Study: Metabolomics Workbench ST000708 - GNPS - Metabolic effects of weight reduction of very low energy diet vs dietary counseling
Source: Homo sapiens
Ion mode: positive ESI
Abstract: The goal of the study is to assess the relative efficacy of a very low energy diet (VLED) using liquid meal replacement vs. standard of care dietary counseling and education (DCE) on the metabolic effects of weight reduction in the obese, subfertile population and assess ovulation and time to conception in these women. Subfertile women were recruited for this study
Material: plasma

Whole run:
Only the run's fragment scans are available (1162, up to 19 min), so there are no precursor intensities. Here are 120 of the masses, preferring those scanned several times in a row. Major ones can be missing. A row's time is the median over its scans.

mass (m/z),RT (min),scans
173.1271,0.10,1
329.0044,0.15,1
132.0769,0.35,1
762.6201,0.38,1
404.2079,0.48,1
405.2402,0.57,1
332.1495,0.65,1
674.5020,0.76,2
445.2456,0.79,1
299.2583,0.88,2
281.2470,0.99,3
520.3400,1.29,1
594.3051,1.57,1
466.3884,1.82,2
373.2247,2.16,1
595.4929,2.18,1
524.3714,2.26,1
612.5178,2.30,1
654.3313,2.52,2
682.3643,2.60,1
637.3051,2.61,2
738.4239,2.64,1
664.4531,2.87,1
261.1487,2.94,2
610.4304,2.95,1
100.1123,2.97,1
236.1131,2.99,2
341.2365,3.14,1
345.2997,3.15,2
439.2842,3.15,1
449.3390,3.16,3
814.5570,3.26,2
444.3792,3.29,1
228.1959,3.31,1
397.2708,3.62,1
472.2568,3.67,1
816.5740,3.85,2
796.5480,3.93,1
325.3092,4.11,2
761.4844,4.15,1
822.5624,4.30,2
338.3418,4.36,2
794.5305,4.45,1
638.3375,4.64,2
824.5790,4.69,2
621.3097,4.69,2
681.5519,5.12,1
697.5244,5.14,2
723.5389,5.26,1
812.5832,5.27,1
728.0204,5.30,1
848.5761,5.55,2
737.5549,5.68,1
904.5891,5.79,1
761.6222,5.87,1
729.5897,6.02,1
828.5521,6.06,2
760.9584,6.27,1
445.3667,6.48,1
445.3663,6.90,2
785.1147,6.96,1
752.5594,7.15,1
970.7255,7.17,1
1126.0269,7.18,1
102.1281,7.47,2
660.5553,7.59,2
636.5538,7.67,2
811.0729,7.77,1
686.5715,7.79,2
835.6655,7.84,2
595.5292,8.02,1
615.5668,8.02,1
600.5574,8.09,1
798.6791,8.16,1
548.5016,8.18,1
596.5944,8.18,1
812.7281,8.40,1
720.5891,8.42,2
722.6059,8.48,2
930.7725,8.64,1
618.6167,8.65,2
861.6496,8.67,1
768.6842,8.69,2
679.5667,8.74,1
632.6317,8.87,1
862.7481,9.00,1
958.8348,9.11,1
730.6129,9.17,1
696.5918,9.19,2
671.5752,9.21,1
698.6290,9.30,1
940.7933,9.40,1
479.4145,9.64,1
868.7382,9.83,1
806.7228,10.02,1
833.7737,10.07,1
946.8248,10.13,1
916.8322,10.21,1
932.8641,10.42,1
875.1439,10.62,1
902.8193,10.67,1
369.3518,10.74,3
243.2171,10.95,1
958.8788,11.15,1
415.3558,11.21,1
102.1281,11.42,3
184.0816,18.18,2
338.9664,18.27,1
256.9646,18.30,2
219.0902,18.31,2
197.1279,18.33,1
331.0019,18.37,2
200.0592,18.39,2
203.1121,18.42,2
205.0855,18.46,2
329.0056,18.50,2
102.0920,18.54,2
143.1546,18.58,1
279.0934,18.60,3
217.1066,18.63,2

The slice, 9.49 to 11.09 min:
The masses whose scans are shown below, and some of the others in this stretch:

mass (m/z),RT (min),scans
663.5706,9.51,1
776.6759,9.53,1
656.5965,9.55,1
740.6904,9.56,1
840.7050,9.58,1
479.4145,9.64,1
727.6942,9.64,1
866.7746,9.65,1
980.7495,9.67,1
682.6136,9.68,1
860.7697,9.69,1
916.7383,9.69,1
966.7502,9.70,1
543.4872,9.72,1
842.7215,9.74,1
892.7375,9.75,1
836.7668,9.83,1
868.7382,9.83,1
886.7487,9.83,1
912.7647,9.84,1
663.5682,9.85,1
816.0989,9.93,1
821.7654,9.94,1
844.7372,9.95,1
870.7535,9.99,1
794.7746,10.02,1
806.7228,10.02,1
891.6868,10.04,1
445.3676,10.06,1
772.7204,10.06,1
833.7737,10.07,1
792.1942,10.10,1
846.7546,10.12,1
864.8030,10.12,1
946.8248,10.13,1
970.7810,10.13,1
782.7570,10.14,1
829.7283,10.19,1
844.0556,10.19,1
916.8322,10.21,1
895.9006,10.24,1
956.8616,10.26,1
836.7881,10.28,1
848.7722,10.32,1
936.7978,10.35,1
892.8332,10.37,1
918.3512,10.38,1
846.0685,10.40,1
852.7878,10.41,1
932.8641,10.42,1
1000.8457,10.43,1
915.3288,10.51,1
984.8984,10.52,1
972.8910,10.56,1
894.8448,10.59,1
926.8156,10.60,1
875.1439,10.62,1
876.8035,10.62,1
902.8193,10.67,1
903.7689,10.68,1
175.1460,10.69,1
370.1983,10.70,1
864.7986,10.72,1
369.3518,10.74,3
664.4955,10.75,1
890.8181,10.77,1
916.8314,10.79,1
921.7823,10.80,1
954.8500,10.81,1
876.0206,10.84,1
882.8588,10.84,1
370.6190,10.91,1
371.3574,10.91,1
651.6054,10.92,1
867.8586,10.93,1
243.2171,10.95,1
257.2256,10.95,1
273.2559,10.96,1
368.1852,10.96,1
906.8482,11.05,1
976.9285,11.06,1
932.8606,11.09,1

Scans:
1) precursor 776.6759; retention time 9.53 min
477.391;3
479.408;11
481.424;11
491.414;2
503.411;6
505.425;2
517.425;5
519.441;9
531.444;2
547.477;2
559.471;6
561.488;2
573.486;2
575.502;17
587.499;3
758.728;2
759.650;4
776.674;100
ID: Lipid: TG 45:3 (C48H86O6, [M+NH4]+).
Fragment ions:
  m/z 776.674 C48H90NO6+ precursor
  m/z 759.650 C48H87O6+
  m/z 587.499 C38H67O4+
  m/z 575.502 C37H67O4+
  m/z 573.486 C37H65O4+
  m/z 561.488 C36H65O4+
  m/z 559.471 C36H63O4+
  m/z 531.444 C34H59O4+
  m/z 519.441 C33H59O4+
  m/z 517.425 C33H57O4+
  m/z 505.425 C32H57O4+
  m/z 503.411 C32H55O4+
  m/z 481.424 C30H57O4+
  m/z 479.408 C30H55O4+
  m/z 477.391 C30H53O4+

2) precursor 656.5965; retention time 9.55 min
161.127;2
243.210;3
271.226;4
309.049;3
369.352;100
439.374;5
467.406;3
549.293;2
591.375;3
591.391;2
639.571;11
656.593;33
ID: C43H78NO3+; most likely C43H74O3 as [M+NH4]+. No structure assigned. Class: Steroids and steroid derivatives.
Fragment ions:
  m/z 656.593 C43H78NO3+ precursor
  m/z 639.571 C43H75O3+
  m/z 369.352 C27H45+
  m/z 271.226 C16H31O3+

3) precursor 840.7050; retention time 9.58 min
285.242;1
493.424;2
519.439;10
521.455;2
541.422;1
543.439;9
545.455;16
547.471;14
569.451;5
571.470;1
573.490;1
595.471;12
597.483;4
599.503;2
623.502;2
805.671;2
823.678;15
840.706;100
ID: Lipid: TG 50:6 (C53H90O6, [M+NH4]+).
Fragment ions:
  m/z 840.706 C53H94NO6+ precursor
  m/z 823.678 C53H91O6+
  m/z 805.671 C53H89O5+
  m/z 623.502 C41H67O4+
  m/z 599.503 C39H67O4+
  m/z 595.471 C39H63O4+
  m/z 573.490 C37H65O4+
  m/z 571.470 C37H63O4+
  m/z 547.471 C35H63O4+
  m/z 545.455 C35H61O4+
  m/z 543.439 C35H59O4+
  m/z 541.422 C35H57O4+
  m/z 521.455 C33H61O4+
  m/z 519.439 C33H59O4+
  m/z 493.424 C31H57O4+
  m/z 285.242 C17H33O3+

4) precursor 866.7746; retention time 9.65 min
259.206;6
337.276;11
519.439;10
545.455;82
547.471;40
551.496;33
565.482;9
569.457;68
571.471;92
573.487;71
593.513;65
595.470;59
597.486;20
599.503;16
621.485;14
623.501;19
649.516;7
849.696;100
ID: Ion formula probably C53H104NO7+. A better scan would help confirm this.

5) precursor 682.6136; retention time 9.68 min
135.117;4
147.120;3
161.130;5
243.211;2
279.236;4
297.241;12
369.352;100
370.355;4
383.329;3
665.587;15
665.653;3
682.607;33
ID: Lipid CE 18:2;O (C45H76O3, [M+NH4]+); chains and positions are not fixed.
Fragment ions:
  m/z 682.607 C45H80NO3+ precursor
  m/z 665.587 C45H77O3+
  m/z 369.352 C27H45+
  m/z 297.241 C18H33O3+
  m/z 135.117 C10H15+

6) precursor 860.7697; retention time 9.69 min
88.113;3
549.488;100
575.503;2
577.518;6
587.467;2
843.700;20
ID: C54H102NO6+; most likely C54H98O6 as [M+NH4]+. No structure assigned. Class: Glycerolipids.
Fragment ions:
  m/z 577.518 C37H69O4+
  m/z 549.488 C35H65O4+

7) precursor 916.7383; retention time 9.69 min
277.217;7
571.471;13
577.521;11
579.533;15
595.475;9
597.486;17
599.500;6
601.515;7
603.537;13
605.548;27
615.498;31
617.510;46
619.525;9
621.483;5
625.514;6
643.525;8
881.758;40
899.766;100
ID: The ion is C59H98NO6+.
Fragment ions:
  m/z 643.525 C41H71O5+
  m/z 625.514 C41H69O4+
  m/z 621.483 C41H65O4+
  m/z 617.510 C39H69O5+
  m/z 615.498 C39H67O5+
  m/z 605.548 C39H73O4+
  m/z 601.515 C39H69O4+
  m/z 599.500 C39H67O4+
  m/z 597.486 C39H65O4+
  m/z 579.533 C37H71O4+
  m/z 577.521 C37H69O4+
  m/z 571.471 C37H63O4+
  m/z 277.217 C18H29O2+

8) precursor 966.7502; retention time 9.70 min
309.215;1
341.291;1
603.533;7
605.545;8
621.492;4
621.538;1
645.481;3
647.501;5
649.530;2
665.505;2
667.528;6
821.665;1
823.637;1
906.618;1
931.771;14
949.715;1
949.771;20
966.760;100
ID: Level 3: TG 60:13 | C63H96O6 | [M+NH4]+.
Fragment ions:
  m/z 966.760 C63H100NO6+ precursor
  m/z 667.528 C43H71O5+
  m/z 665.505 C42H67NO5+•
  m/z 649.530 C47H69O+
  m/z 647.501 C43H67O4+
  m/z 621.538 C46H69+
  m/z 603.533 C39H71O4+

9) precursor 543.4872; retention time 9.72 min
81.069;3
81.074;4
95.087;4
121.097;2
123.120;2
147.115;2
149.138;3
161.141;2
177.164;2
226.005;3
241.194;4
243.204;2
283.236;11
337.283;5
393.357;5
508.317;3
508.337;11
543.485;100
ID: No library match. No confident formula. By mass alone: 161.141 C6H17N4O+, 121.097 C4H13N2O2+, 95.087 C7H11+.

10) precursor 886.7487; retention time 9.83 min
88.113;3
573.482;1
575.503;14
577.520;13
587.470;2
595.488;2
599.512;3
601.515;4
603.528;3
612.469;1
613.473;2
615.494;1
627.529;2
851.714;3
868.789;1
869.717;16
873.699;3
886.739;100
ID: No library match. No confident formula. Precursor loses H2O + NH3 to 851.714. By mass alone: 88.113 C5H14N+.

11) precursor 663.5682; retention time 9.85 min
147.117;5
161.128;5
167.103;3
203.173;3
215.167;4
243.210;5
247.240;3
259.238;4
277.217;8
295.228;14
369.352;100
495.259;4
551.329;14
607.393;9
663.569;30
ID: C45H75O3+; most likely C45H74O3 as [M+H]+. No structure assigned. A better scan would help confirm this.
Fragment ions:
  m/z 663.569 C45H75O3+ precursor
  m/z 369.352 C27H45+
  m/z 295.228 C18H31O3+
  m/z 277.217 C18H29O2+
  m/z 243.210 C18H27+
  m/z 147.117 C11H15+

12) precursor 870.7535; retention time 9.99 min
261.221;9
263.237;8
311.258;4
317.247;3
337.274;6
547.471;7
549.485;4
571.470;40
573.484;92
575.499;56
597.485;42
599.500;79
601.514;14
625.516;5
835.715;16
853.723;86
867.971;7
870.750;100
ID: Level 3: TG 52:5 | C55H96O6 | [M+NH4]+.
Fragment ions:
  m/z 870.750 C55H100NO6+ precursor
  m/z 853.723 C55H97O6+
  m/z 835.715 C55H95O5+
  m/z 625.516 C41H69O4+
  m/z 599.500 C39H67O4+
  m/z 597.485 C39H65O4+
  m/z 575.499 C37H67O4+
  m/z 573.484 C37H65O4+
  m/z 571.470 C37H63O4+
  m/z 549.485 C35H65O4+
  m/z 547.471 C35H63O4+
  m/z 337.274 C21H37O3+
  m/z 311.258 C19H35O3+
  m/z 263.237 C18H31O+
  m/z 261.221 C18H29O+

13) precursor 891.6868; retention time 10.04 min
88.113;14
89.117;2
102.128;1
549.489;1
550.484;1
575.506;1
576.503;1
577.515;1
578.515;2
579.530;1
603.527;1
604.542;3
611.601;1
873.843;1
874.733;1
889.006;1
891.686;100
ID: Comes out with scan 12, and the two masses fit one molecule, C55H96O6, as [M+NH4]+ there and [M+K]+ here. The ion is then C55H96KO6+.

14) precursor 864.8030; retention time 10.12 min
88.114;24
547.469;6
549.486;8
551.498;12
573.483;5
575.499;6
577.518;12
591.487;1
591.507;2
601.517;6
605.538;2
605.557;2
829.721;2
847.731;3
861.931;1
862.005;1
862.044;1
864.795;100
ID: Ion formula probably C54H106NO6+. A better scan would help confirm this.

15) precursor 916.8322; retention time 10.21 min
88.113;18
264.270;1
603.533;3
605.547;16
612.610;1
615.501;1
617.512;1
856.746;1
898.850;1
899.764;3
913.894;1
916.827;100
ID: The ion is C58H110NO6+.

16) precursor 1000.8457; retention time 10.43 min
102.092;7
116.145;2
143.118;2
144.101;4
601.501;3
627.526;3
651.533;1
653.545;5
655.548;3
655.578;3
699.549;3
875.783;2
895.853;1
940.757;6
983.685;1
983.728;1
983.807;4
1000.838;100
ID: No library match. No confident formula. By mass alone: 102.092 C5H12NO+.

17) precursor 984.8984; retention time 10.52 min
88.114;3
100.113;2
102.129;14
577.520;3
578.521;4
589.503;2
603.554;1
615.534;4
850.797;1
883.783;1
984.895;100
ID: Ion formula probably C63H118NO6+.
Fragment ions:
  m/z 984.895 C63H118NO6+ precursor
  m/z 850.797 C57H104NO3+
  m/z 615.534 C40H71O4+
  m/z 603.554 C36H75O6+
  m/z 589.503 C37H67NO4+•
  m/z 577.520 C37H69O4+

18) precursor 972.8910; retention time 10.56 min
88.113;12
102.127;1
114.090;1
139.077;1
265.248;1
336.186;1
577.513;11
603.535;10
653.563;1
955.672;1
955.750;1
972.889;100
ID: Ion formula probably C62H118NO6+. A better scan would help confirm this.
Fragment ions:
  m/z 972.889 C62H118NO6+ precursor
  m/z 603.535 C39H71O4+

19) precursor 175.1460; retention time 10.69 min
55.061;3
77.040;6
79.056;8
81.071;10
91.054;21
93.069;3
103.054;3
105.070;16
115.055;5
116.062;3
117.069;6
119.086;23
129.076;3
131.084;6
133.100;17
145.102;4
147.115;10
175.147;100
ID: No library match. No confident formula. Precursor loses C2H4 to 147.115. By mass alone: 133.100 C10H13+, 103.054 C8H7+, 81.071 C6H9+.

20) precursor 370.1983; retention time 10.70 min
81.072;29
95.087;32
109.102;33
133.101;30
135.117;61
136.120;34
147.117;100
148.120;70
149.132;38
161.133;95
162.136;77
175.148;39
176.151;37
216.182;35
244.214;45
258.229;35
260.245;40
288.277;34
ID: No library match. No confident formula. By mass alone: 161.133 C12H17+, 149.132 C11H17+, 147.117 C11H15+, 135.117 C10H15+, 133.101 C10H13+, 109.102 C8H13+.

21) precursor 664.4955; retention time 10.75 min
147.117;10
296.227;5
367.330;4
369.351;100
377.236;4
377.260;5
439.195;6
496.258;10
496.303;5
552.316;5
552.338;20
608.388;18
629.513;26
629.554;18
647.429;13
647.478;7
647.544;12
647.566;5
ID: Ion formula probably C39H70NO5S+.

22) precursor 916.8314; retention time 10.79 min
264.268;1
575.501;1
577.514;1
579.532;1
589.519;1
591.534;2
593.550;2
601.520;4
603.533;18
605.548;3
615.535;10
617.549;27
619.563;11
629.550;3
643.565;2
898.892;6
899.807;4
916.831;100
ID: Lipid: TG 55:3 (C58H106O6, [M+NH4]+).
Fragment ions:
  m/z 916.831 C58H110NO6+ precursor
  m/z 899.807 C58H107O6+
  m/z 643.565 C42H75O4+
  m/z 629.550 C41H73O4+
  m/z 619.563 C40H75O4+
  m/z 617.549 C40H73O4+
  m/z 615.535 C40H71O4+
  m/z 605.548 C39H73O4+
  m/z 603.533 C39H71O4+
  m/z 601.520 C39H69O4+
  m/z 593.550 C38H73O4+
  m/z 591.534 C38H71O4+
  m/z 579.532 C37H71O4+
  m/z 575.501 C37H67O4+

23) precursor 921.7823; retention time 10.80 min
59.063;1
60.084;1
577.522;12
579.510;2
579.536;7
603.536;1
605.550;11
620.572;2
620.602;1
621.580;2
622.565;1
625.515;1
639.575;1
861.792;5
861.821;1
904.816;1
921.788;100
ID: Comes out with scan 22, and the two masses fit one molecule, C58H106O6, as [M+NH4]+ there and [M+Na]+ here. The ion is then C58H106NaO6+.
Fragment ions:
  m/z 921.788 C58H106NaO6+ precursor
  m/z 639.575 C43H75O3+
  m/z 577.522 C37H69O4+

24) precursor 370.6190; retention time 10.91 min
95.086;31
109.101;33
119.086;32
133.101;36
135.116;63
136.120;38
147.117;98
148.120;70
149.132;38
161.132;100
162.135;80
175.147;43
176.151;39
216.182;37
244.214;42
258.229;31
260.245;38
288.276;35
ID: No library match. No confident formula. By mass alone: 161.132 C12H17+, 147.117 C11H15+, 135.116 C10H15+, 133.101 C10H13+, 119.086 C9H11+, 109.101 C8H13+, 95.086 C7H11+.

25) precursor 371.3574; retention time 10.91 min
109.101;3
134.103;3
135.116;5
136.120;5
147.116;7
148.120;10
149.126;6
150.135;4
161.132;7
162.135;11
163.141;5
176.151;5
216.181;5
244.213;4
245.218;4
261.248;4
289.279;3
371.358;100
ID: Ion formula probably C27H45+. The selected precursor is its M+2 isotope peak.

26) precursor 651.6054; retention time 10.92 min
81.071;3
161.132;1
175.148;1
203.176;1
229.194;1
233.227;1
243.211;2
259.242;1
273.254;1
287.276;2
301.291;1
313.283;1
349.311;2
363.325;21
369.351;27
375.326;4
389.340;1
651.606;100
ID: Tentatively the lipid CE 18:1 (C45H78O2, [M+H]+).
Fragment ions:
  m/z 651.606 C45H79O2+ precursor
  m/z 375.326 C25H43O2+
  m/z 369.351 C27H45+
  m/z 363.325 C24H43O2+
  m/z 349.311 C23H41O2+
  m/z 301.291 C22H37+
  m/z 243.211 C18H27+
  m/z 81.071 C6H9+

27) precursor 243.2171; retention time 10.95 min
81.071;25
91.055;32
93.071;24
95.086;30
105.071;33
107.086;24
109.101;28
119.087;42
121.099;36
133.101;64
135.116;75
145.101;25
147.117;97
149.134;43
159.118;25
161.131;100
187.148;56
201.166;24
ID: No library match. No confident formula.

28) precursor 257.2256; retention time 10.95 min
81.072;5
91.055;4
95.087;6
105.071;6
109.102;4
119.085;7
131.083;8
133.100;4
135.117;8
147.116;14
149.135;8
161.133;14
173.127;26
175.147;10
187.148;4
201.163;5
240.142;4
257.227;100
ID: The ion is C19H29+.
Fragment ions:
  m/z 257.227 C19H29+ precursor
  m/z 201.163 C15H21+
  m/z 187.148 C14H19+
  m/z 175.147 C13H19+
  m/z 161.133 C12H17+
  m/z 147.116 C11H15+
  m/z 135.117 C10H15+
  m/z 133.100 C10H13+
  m/z 119.085 C9H11+
  m/z 109.102 C8H13+
  m/z 105.071 C8H9+
  m/z 91.055 C7H7+

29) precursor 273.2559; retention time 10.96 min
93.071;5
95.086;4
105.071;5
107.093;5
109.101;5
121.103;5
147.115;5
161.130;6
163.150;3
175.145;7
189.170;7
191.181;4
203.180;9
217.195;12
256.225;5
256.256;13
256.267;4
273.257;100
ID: Ion formula probably C20H33+.

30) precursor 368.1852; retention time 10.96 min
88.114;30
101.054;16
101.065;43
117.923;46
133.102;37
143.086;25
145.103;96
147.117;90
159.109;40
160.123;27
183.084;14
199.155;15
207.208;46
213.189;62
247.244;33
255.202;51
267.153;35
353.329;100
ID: Ion formula probably C22H26NO4+.

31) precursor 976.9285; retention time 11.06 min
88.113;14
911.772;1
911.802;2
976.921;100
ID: Ion formula probably C62H122NO6+. A better scan would help confirm this.

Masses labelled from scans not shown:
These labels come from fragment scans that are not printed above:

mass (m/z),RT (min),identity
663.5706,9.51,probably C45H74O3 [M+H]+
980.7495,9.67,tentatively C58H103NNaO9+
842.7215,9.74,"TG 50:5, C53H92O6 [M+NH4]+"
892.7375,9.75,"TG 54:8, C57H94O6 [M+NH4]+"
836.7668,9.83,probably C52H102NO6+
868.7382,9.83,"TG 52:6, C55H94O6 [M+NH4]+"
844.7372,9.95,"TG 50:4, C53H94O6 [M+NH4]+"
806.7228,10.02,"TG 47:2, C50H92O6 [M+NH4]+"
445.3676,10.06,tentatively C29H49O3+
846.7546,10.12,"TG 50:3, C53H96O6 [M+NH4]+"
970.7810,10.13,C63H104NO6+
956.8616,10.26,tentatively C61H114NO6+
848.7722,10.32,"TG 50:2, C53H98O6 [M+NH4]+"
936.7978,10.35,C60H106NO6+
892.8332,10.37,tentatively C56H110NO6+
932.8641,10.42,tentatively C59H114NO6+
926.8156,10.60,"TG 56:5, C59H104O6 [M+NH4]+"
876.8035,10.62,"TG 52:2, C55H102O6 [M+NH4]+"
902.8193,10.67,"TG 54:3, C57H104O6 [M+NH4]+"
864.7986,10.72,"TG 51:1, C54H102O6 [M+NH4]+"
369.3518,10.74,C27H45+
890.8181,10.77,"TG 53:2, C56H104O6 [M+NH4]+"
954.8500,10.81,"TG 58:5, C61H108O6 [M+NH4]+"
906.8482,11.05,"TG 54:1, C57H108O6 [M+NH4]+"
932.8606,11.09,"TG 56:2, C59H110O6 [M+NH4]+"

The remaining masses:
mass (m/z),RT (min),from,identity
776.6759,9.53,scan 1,"TG 45:3, C48H86O6 [M+NH4]+"
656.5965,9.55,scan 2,probably C43H74O3 [M+NH4]+
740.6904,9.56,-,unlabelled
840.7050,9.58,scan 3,"TG 50:6, C53H90O6 [M+NH4]+"
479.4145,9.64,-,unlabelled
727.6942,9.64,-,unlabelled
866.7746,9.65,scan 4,tentatively C53H104NO7+
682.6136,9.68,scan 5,"CE 18:2;O, C45H76O3 [M+NH4]+"
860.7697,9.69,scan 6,probably C54H98O6 [M+NH4]+
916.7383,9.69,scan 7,C59H98NO6+
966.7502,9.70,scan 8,"TG 60:13, C63H96O6 [M+NH4]+"
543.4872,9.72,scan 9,unlabelled
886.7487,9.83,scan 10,unlabelled
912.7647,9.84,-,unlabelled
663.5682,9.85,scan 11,probably C45H74O3 [M+H]+
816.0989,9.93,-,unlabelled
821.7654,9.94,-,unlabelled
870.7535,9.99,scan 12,"TG 52:5, C55H96O6 [M+NH4]+"
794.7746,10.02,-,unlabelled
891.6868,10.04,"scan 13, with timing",probably [M+K]+ of the molecule that gives 870.7535 (TG 52:5)
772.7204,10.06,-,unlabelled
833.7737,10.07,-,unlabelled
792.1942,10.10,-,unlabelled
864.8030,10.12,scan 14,tentatively C54H106NO6+
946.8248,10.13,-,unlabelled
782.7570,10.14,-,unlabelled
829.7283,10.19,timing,probably [M+H]+ of the molecule that gives 846.7546 (TG 50:3)
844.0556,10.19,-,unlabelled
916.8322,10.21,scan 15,probably C58H110NO6+
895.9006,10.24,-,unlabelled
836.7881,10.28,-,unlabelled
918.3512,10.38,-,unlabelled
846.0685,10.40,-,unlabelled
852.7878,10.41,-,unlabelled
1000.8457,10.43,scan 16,unlabelled
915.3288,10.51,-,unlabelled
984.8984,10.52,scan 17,tentatively C63H118NO6+
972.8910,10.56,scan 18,tentatively C62H118NO6+
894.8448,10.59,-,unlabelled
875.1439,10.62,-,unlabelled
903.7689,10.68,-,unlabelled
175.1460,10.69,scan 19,unlabelled
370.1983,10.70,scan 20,unlabelled
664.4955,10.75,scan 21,tentatively C39H70NO5S+
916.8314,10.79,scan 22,"TG 55:3, C58H106O6 [M+NH4]+"
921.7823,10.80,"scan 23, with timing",probably [M+Na]+ of the molecule that gives 916.8314 (TG 55:3)
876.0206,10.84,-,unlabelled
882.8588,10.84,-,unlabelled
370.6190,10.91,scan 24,unlabelled
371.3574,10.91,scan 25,perhaps an isotope peak of C27H45+
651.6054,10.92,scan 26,"tentatively CE 18:1, C45H78O2 [M+H]+"
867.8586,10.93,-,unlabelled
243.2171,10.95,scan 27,unlabelled
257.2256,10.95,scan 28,C19H29+
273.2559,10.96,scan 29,tentatively C20H33+
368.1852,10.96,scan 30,tentatively C22H26NO4+
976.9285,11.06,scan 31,tentatively C62H122NO6+

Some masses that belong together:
- At 9.99 min, 2 masses probably come from one molecule, TG 52:5 (C55H96O6): 870.7535 [M+NH4]+ and 891.6868 [M+K]+.
- At 10.12 min, 2 masses probably come from one molecule, TG 50:3 (C53H96O6): 846.7546 [M+NH4]+ and 829.7283 [M+H]+.
- At 10.79 min, 2 masses probably come from one molecule, TG 55:3 (C58H106O6): 916.8314 [M+NH4]+ and 921.7823 [M+Na]+.